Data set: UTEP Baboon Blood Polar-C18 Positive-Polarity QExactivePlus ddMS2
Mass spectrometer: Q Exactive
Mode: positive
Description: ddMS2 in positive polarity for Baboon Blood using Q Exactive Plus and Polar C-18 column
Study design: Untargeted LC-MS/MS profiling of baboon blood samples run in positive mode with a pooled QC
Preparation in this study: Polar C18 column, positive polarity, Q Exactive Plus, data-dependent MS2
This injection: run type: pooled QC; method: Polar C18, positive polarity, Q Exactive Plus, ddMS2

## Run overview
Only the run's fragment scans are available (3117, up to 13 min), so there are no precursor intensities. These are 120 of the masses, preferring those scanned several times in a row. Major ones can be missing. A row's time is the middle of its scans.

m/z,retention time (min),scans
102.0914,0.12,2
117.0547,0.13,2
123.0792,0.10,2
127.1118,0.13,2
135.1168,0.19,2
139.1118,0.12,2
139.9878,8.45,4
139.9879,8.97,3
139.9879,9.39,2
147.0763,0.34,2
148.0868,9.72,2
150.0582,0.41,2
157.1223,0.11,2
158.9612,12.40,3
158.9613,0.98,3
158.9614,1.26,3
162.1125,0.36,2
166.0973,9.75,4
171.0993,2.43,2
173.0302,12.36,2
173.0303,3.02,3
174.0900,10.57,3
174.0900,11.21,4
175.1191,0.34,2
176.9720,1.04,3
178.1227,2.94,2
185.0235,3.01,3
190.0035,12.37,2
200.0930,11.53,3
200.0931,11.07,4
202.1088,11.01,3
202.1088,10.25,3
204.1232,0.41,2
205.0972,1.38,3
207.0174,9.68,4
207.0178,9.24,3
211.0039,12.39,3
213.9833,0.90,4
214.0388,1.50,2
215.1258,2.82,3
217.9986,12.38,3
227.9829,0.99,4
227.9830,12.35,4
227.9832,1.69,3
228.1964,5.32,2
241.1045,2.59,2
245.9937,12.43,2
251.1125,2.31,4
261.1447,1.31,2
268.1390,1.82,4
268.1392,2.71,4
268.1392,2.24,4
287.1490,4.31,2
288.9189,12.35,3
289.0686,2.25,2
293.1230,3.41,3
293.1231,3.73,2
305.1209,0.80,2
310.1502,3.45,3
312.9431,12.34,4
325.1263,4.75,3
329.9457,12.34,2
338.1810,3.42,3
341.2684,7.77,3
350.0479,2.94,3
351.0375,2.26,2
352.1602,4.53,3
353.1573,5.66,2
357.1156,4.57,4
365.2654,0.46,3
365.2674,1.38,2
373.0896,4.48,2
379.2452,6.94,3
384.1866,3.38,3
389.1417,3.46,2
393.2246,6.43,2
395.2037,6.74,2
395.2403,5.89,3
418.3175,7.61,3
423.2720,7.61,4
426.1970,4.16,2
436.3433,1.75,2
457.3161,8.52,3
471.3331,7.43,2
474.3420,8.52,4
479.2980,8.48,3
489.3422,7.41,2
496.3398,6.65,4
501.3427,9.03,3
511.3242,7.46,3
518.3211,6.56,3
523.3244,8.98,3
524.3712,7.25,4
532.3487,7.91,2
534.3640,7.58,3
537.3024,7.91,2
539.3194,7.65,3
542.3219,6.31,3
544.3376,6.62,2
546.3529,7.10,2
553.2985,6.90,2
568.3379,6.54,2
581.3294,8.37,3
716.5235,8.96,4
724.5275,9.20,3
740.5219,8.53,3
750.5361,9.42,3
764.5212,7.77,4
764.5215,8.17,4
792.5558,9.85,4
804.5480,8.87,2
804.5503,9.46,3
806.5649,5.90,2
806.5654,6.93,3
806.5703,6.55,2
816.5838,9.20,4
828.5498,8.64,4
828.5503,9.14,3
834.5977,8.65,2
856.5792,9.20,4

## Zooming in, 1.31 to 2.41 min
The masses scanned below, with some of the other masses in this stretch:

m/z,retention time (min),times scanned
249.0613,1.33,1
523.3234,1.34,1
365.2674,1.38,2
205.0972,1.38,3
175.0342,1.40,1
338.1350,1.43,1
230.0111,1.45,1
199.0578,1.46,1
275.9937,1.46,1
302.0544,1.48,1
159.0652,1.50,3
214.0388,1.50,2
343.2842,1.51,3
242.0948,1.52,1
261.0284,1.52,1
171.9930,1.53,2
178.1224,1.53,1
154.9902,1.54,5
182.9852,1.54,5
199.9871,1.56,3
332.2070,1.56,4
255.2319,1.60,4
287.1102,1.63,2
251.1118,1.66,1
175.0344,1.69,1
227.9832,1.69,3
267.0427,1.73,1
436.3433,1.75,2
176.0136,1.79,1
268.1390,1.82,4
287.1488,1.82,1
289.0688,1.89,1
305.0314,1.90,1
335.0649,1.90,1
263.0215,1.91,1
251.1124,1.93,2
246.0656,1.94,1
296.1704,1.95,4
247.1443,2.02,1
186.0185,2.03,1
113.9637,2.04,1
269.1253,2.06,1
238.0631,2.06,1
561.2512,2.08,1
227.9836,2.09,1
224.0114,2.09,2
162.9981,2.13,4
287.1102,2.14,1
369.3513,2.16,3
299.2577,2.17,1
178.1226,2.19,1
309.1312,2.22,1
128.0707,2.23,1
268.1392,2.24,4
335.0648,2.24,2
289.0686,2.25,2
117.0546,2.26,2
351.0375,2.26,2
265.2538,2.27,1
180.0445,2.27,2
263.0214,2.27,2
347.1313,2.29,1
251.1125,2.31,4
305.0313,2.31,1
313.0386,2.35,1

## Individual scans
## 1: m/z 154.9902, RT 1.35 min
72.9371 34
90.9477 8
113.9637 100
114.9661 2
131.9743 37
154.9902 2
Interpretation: Reads as inorganic or metal-containing ion. (p = 0.80)

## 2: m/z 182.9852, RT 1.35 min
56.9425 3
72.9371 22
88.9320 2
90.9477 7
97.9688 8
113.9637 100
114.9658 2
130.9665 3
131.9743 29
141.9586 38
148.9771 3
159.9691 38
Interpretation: Reads as inorganic or metal-containing ion. (p = 0.80)

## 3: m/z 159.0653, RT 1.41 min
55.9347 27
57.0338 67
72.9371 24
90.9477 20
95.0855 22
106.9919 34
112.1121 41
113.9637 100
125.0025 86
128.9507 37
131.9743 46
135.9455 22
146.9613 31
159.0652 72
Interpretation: Ion C7H11O4+, likely [M+H]+ of C7H10O4; structure open. Much of the strong signal is not assigned to this ion.

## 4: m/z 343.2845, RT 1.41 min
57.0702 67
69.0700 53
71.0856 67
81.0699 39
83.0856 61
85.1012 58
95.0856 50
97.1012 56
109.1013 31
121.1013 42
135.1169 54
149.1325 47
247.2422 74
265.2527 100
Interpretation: Tentatively 9-acetyloxyoctadecanoic acid, CCCCCCCCCC(CCCCCCCC(=O)O)OC(C)=O or a related isomer (C20H38O4, [M+H]+). (p = 0.52).
Structure candidates for C20H38O4 [M+H]+, most likely first: 9-acetyloxyoctadecanoic acid, CCCCCCCCCC(CCCCCCCC(=O)O)OC(C)=O, p=0.05; 12-acetyloxyoctadecanoic acid, CCCCCCC(CCCCCCCCCCC(=O)O)OC(C)=O, p=0.05; 8-acetyloxyoctadecanoic acid, CCCCCCCCCCC(CCCCCCC(=O)O)OC(C)=O, p=0.05; 10-acetyloxyoctadecanoic acid, CCCCCCCCC(CCCCCCCCC(=O)O)OC(C)=O, p=0.03; something else, p=0.82
Peak assignments: 57.0702 C4H9+; 69.0700 C5H9+; 71.0856 C5H11+; 81.0699 C6H9+; 83.0856 C6H11+; 85.1012 C6H13+; 95.0856 C7H11+; 97.1012 C7H13+; 109.1013 C8H13+; 121.1013 C9H13+; 135.1169 C10H15+; 149.1325 C11H17+; 247.2422 C18H31+; 265.2527 C18H33O+

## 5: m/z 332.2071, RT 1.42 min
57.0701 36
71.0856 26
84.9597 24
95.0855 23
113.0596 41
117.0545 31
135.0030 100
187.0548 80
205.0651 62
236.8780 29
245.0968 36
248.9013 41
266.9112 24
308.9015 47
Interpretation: By mass alone: 117.0545 C5H9O3+, 95.0855 C7H11+, 71.0856 C5H11+, 57.0701 C4H9+.

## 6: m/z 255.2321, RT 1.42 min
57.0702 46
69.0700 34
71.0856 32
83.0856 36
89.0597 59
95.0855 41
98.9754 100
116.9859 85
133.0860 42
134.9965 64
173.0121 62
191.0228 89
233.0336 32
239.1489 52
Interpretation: Ion formula C16H31O2+; adduct and structure open. Much of the strong signal is not assigned to this ion.

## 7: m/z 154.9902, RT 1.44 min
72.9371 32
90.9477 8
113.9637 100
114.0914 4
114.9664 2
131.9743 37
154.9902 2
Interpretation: Reads as inorganic or metal-containing ion. (p = 0.80)

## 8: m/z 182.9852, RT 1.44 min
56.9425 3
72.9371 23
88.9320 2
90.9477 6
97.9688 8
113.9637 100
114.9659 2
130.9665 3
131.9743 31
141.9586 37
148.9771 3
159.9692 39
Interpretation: Reads as inorganic or metal-containing ion. (p = 0.80)

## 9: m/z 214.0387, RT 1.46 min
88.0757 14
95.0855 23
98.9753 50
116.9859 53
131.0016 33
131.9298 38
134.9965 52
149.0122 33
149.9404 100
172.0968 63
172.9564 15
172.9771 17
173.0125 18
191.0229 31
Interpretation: Reads as calcium adduct ion (CaC7H12NO4+). (p = 0.60)

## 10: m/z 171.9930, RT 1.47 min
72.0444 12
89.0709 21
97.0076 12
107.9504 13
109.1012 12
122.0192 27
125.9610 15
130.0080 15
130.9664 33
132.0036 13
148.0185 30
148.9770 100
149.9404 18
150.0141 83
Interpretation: Reads as inorganic or metal-containing ion. (p = 0.80)

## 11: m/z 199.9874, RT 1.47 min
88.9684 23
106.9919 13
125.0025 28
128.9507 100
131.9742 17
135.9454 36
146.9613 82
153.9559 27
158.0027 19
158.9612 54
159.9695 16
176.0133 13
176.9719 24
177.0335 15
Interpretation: Reads as inorganic or metal-containing ion. (p = 0.80)

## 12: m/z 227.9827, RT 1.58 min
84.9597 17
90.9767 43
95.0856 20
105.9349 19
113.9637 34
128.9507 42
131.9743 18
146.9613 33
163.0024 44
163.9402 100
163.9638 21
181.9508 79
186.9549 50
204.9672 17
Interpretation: Reads as inorganic or metal-containing ion. (p = 0.80)

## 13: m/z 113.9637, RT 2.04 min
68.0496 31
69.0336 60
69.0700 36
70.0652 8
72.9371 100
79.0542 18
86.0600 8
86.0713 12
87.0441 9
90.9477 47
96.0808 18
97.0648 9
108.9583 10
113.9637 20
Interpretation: No annotation.

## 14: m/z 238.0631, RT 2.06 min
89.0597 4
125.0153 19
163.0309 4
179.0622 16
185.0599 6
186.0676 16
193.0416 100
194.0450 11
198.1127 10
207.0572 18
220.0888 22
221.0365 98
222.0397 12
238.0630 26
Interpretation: Ion formula C12H13ClNO2+; adduct and structure open. A better scan would help confirm this. (p = 0.93).
Peak assignments: 125.0153 C7H6Cl+; 179.0622 C11H12Cl+; 193.0416 C11H10ClO+; 221.0365 C12H10ClO2+; 238.0630 C12H13ClNO2+ precursor

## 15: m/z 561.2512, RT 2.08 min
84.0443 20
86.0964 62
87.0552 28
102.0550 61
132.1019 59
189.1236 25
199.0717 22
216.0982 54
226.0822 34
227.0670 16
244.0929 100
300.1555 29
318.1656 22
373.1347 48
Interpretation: Tentative composition C22H37N6O11+. (p = 0.51).
Peak assignments: 84.0443 C4H6NO+; 86.0964 C5H12N+; 87.0552 C3H7N2O+; 102.0550 C4H8NO2+; 132.1019 C6H14NO2+; 189.1236 C8H17N2O3+; 216.0982 C8H14N3O4+; 226.0822 C9H12N3O4+; 244.0929 C9H14N3O5+; 300.1555 C13H22N3O5+; 318.1656 C13H24N3O6+; 373.1347 C14H21N4O8+

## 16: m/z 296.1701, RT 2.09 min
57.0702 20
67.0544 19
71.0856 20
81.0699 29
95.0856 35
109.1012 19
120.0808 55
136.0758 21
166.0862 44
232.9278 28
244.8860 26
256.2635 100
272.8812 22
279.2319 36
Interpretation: Tentative composition C12H26NO7+. The call may need more than this one scan. (p = 0.69).
Peak assignments: 57.0702 C4H9+; 67.0544 C5H7+; 71.0856 C5H11+; 81.0699 C6H9+; 95.0856 C7H11+; 109.1012 C8H13+; 166.0862 C9H12NO2+

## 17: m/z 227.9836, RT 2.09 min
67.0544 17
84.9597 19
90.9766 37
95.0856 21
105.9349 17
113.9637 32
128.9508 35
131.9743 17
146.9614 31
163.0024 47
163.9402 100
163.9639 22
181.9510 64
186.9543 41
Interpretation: Reads as inorganic or metal-containing ion. (p = 0.80)

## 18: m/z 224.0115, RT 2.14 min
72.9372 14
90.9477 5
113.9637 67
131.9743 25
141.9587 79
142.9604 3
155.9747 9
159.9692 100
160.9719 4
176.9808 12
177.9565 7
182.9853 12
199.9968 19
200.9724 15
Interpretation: Reads as inorganic or metal-containing ion. (p = 0.80)

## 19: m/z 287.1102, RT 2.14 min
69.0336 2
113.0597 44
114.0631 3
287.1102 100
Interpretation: By mass alone: 113.0597 C6H9O2+, 69.0336 C4H5O+. Candidate ion formulas, none certain: C17H19O2S+, score 0.37; C11H20NaO7+, score 0.21.

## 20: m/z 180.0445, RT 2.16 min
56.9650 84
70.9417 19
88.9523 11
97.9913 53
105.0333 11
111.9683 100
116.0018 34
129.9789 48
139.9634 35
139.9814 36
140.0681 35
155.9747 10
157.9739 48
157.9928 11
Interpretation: No confident match or formula.

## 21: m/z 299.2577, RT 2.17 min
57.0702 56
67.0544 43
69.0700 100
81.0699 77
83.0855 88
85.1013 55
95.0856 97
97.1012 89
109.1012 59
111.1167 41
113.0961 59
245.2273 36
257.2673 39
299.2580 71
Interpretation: Ion formula C18H35O3+; adduct and structure open. (p = 1.00).
Peak assignments: 57.0702 C4H9+; 67.0544 C5H7+; 69.0700 C5H9+; 81.0699 C6H9+; 83.0855 C6H11+; 85.1013 C6H13+; 95.0856 C7H11+; 97.1012 C7H13+; 109.1012 C8H13+; 111.1167 C8H15+; 113.0961 C7H13O+; 245.2273 C18H29+; 299.2580 C18H35O3+ precursor

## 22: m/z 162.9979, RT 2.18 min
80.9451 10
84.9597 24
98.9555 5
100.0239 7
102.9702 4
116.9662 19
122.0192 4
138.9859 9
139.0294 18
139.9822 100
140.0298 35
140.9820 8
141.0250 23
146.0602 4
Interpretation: Reads as inorganic or metal-containing ion. (p = 0.80)

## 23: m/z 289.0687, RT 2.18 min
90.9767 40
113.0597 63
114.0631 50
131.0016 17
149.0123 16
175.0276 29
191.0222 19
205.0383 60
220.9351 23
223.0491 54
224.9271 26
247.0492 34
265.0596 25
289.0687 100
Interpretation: Ion formula C10H18KO7+; adduct and structure open. This ion alone may not settle the call. Much of the strong signal is not assigned to this ion.

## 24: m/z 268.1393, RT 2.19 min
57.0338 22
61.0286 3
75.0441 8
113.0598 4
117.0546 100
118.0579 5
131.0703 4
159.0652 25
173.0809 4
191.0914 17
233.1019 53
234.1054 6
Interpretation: Ion C10H22NO7+, likely [M+NH4]+ of C10H18O7; structure open. (p = 0.98).
Structure candidates for C10H18O7 [M+NH4]+, most likely first: CC(=O)OCC(CO)OC(CO)COC(C)=O, p=0.16; [2-acetyloxy-3-(2,3-dihydroxypropoxy)propyl] acetate, CC(=O)OCC(COCC(O)CO)OC(C)=O, p=0.09; [3-(3-acetyloxy-2-hydroxypropoxy)-2-hydroxypropyl] acetate, CC(=O)OCC(O)COCC(O)COC(C)=O, p=0.05; CC(=O)OCC(COC(CO)CO)OC(C)=O (in silico), p=0.04; [3-(2-acetyloxy-3-hydroxypropoxy)-2-hydroxypropyl] acetate, CC(=O)OCC(O)COCC(CO)OC(C)=O, p=0.04; something else, p=0.62
Peak assignments: 57.0338 C3H5O+; 75.0441 C3H7O2+; 117.0546 C5H9O3+; 131.0703 C6H11O3+; 159.0652 C7H11O4+; 173.0809 C8H13O4+; 191.0914 C8H15O5+; 233.1019 C10H17O6+

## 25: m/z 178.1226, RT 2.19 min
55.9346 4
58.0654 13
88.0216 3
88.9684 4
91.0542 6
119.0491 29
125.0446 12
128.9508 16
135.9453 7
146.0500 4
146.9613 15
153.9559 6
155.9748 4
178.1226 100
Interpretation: Tentatively trimethyl(phenacyl)azanium, C[N+](C)(C)CC(=O)c1ccccc1 (C11H16NO, [M]+).

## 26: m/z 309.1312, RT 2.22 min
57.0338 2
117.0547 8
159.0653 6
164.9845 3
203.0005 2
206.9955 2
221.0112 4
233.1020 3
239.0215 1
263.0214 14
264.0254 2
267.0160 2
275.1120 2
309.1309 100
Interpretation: Tentative composition C14H22NaO6+. This ion alone may not settle the call.

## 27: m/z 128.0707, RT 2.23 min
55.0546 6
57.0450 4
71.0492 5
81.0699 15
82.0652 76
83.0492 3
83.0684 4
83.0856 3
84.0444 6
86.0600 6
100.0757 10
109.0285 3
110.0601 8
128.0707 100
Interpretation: Ion formula C6H10NO2+; adduct and structure open. (p = 1.00).
Peak assignments: 55.0546 C4H7+; 71.0492 C4H7O+; 82.0652 C5H8N+; 83.0492 C5H7O+; 84.0444 C4H6NO+; 86.0600 C4H8NO+; 100.0757 C5H10NO+; 110.0601 C6H8NO+; 128.0707 C6H10NO2+ precursor

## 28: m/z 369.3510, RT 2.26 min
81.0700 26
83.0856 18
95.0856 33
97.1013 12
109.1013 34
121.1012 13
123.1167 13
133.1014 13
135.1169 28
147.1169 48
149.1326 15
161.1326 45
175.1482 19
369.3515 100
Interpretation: Ion formula C27H45+; adduct and structure open. (p = 1.00). Class: Steroids and steroid derivatives.
Peak assignments: 81.0700 C6H9+; 83.0856 C6H11+; 95.0856 C7H11+; 97.1013 C7H13+; 109.1013 C8H13+; 121.1012 C9H13+; 123.1167 C9H15+; 133.1014 C10H13+; 135.1169 C10H15+; 147.1169 C11H15+; 149.1326 C11H17+; 161.1326 C12H17+; 175.1482 C13H19+; 369.3515 C27H45+ precursor

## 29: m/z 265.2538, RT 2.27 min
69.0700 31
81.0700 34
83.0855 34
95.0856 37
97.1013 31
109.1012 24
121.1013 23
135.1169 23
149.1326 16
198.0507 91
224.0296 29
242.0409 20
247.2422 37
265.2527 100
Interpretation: Ion formula C18H33O+; adduct and structure open. (p = 1.00).
Peak assignments: 69.0700 C5H9+; 81.0700 C6H9+; 83.0855 C6H11+; 95.0856 C7H11+; 97.1013 C7H13+; 109.1012 C8H13+; 121.1013 C9H13+; 135.1169 C10H15+; 149.1326 C11H17+; 247.2422 C18H31+; 265.2527 C18H33O+ precursor

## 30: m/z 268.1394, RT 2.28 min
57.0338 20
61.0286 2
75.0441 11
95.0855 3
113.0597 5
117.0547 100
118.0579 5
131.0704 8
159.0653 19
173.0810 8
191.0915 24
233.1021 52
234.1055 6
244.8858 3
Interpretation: Ion C10H22NO7+, likely [M+NH4]+ of C10H18O7; structure open. (p = 0.98).
Structure candidates for C10H18O7 [M+NH4]+, most likely first: CC(=O)OCC(CO)OC(CO)COC(C)=O, p=0.16; [2-acetyloxy-3-(2,3-dihydroxypropoxy)propyl] acetate, CC(=O)OCC(COCC(O)CO)OC(C)=O, p=0.09; [3-(3-acetyloxy-2-hydroxypropoxy)-2-hydroxypropyl] acetate, CC(=O)OCC(O)COCC(O)COC(C)=O, p=0.05; CC(=O)OCC(COC(CO)CO)OC(C)=O (in silico), p=0.04; [3-(2-acetyloxy-3-hydroxypropoxy)-2-hydroxypropyl] acetate, CC(=O)OCC(O)COCC(CO)OC(C)=O, p=0.04; something else, p=0.62
Peak assignments: 57.0338 C3H5O+; 75.0441 C3H7O2+; 113.0597 C6H9O2+; 117.0547 C5H9O3+; 131.0704 C6H11O3+; 159.0653 C7H11O4+; 173.0810 C8H13O4+; 191.0915 C8H15O5+; 233.1021 C10H17O6+

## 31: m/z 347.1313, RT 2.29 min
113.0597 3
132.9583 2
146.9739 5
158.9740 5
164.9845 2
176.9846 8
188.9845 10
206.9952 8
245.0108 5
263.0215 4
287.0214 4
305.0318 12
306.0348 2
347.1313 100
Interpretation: By mass alone: 113.0597 C6H9O2+.

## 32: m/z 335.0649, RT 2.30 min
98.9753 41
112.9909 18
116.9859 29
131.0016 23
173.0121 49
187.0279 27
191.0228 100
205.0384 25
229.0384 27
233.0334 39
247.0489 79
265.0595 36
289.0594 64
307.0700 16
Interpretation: Reads as metal adduct ion. (p = 0.75)

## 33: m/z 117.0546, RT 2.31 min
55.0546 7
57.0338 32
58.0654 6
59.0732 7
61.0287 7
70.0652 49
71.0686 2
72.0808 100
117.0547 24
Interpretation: Precursor loses C2H4O2 to 57.0338. By mass alone: 61.0287 C2H5O2+, 57.0338 C3H5O+, 55.0546 C4H7+.

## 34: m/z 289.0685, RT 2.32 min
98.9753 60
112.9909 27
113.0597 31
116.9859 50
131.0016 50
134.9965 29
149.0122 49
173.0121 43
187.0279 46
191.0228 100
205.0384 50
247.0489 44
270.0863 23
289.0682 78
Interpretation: Elutes with scan 24, and together they fit one molecule, C10H18O7, as [M+NH4]+ there and [M+K]+ here. The ion is then C10H18KO7+.

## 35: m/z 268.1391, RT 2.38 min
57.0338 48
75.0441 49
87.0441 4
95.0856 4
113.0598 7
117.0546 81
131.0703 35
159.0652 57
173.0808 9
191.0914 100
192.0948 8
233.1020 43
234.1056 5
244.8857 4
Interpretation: Ion C10H22NO7+, likely [M+NH4]+ of C10H18O7; structure open. (p = 0.98).
Structure candidates for C10H18O7 [M+NH4]+, most likely first: CC(=O)OCC(CO)OC(CO)COC(C)=O, p=0.16; [2-acetyloxy-3-(2,3-dihydroxypropoxy)propyl] acetate, CC(=O)OCC(COCC(O)CO)OC(C)=O, p=0.09; [3-(3-acetyloxy-2-hydroxypropoxy)-2-hydroxypropyl] acetate, CC(=O)OCC(O)COCC(O)COC(C)=O, p=0.05; CC(=O)OCC(COC(CO)CO)OC(C)=O (in silico), p=0.04; [3-(2-acetyloxy-3-hydroxypropoxy)-2-hydroxypropyl] acetate, CC(=O)OCC(O)COCC(CO)OC(C)=O, p=0.04; something else, p=0.62
Peak assignments: 57.0338 C3H5O+; 75.0441 C3H7O2+; 113.0598 C6H9O2+; 117.0546 C5H9O3+; 131.0703 C6H11O3+; 159.0652 C7H11O4+; 173.0808 C8H13O4+; 191.0914 C8H15O5+; 233.1020 C10H17O6+

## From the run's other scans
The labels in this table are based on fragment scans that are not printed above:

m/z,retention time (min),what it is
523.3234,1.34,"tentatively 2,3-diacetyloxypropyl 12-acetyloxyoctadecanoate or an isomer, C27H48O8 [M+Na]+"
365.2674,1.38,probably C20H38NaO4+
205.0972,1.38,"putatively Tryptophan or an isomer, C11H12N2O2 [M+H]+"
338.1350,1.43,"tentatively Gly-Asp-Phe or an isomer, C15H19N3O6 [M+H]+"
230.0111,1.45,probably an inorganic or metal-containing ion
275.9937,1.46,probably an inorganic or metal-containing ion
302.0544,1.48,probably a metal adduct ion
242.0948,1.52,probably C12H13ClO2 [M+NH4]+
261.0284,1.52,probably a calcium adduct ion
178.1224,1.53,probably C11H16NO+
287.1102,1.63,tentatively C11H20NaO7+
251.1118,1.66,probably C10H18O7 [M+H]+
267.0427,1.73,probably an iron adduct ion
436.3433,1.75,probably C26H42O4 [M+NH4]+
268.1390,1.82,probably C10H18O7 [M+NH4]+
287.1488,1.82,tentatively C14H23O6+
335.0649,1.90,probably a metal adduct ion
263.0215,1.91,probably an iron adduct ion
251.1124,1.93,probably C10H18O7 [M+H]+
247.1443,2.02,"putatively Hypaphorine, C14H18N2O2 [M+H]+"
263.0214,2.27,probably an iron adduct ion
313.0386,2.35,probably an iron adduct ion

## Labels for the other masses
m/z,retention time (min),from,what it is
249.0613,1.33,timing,probably [M+2Na-H]+ of the molecule that gives 205.0972 (putatively Tryptophan or an isomer)
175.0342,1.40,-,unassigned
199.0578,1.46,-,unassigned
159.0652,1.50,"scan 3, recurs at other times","probably C7H10O4 [M+H]+ (the spectrum may be mixed) (perhaps background, or a peak's tail)"
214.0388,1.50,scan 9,probably a calcium adduct ion
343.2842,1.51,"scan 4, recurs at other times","tentatively 9-acetyloxyoctadecanoic acid or an isomer, C20H38O4 [M+H]+ (perhaps background, or a peak's tail)"
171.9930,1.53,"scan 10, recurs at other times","probably an inorganic or metal-containing ion (perhaps background, or a peak's tail)"
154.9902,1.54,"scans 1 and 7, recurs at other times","probably an inorganic or metal-containing ion (perhaps background, or a peak's tail)"
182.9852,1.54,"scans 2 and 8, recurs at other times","probably an inorganic or metal-containing ion (perhaps background, or a peak's tail)"
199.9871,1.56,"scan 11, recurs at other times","probably an inorganic or metal-containing ion (perhaps background, or a peak's tail)"
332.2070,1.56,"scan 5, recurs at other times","unassigned (perhaps background, or a peak's tail)"
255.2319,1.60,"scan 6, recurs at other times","probably C16H31O2+ (the spectrum may be mixed) (perhaps background, or a peak's tail)"
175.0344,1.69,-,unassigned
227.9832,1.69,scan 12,probably an inorganic or metal-containing ion
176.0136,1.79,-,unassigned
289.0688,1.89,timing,probably [M+K]+ of the molecule that gives 251.1124 (C10H18O7)
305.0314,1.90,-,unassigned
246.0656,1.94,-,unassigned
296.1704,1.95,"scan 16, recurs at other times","tentatively C12H26NO7+ (perhaps background, or a peak's tail)"
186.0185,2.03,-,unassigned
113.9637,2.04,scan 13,unassigned
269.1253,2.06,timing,probably [M+Na]+ of the molecule that gives 247.1443 (putatively Hypaphorine)
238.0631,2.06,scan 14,probably C12H13ClNO2+
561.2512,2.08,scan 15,tentatively C22H37N6O11+
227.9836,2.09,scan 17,probably an inorganic or metal-containing ion
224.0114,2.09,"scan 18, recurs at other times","probably an inorganic or metal-containing ion (perhaps background, or a peak's tail)"
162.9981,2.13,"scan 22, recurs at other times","probably an inorganic or metal-containing ion (perhaps background, or a peak's tail)"
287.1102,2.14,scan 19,unassigned
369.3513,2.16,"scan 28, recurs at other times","C27H45+ (perhaps background, or a peak's tail)"
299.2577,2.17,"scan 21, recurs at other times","C18H35O3+ (perhaps background, or a peak's tail)"
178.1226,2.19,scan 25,"tentatively trimethyl(phenacyl)azanium, C11H16NO [M]+"
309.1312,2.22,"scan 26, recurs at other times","tentatively C14H22NaO6+ (perhaps background, or a peak's tail)"
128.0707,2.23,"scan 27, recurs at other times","C6H10NO2+ (perhaps background, or a peak's tail)"
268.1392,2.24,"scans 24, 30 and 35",probably C10H18O7 [M+NH4]+
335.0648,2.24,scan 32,probably a metal adduct ion
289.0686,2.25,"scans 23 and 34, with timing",probably [M+K]+ of the molecule that gives 268.1392 (C10H18O7)
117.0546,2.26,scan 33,unassigned
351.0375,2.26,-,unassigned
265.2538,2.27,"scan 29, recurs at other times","C18H33O+ (perhaps background, or a peak's tail)"
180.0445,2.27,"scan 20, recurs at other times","unassigned (perhaps background, or a peak's tail)"
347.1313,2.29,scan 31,unassigned
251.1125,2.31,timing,probably [M+H]+ of the molecule that gives 268.1392 (C10H18O7)
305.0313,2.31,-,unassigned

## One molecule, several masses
- At 1.38 min, 2 masses probably come from one molecule, putatively Tryptophan or an isomer (C11H12N2O2): 205.0972 [M+H]+ and 249.0613 [M+2Na-H]+.
- At 1.93 min, 2 masses probably come from one molecule, C10H18O7: 251.1124 [M+H]+ and 289.0688 [M+K]+.
- At 2.02 min, 2 masses probably come from one molecule, putatively Hypaphorine (C14H18N2O2): 247.1443 [M+H]+ and 269.1253 [M+Na]+.
- At 2.24 min, 3 masses probably come from one molecule, C10H18O7: 268.1392 [M+NH4]+, 251.1125 [M+H]+ and 289.0686 [M+K]+.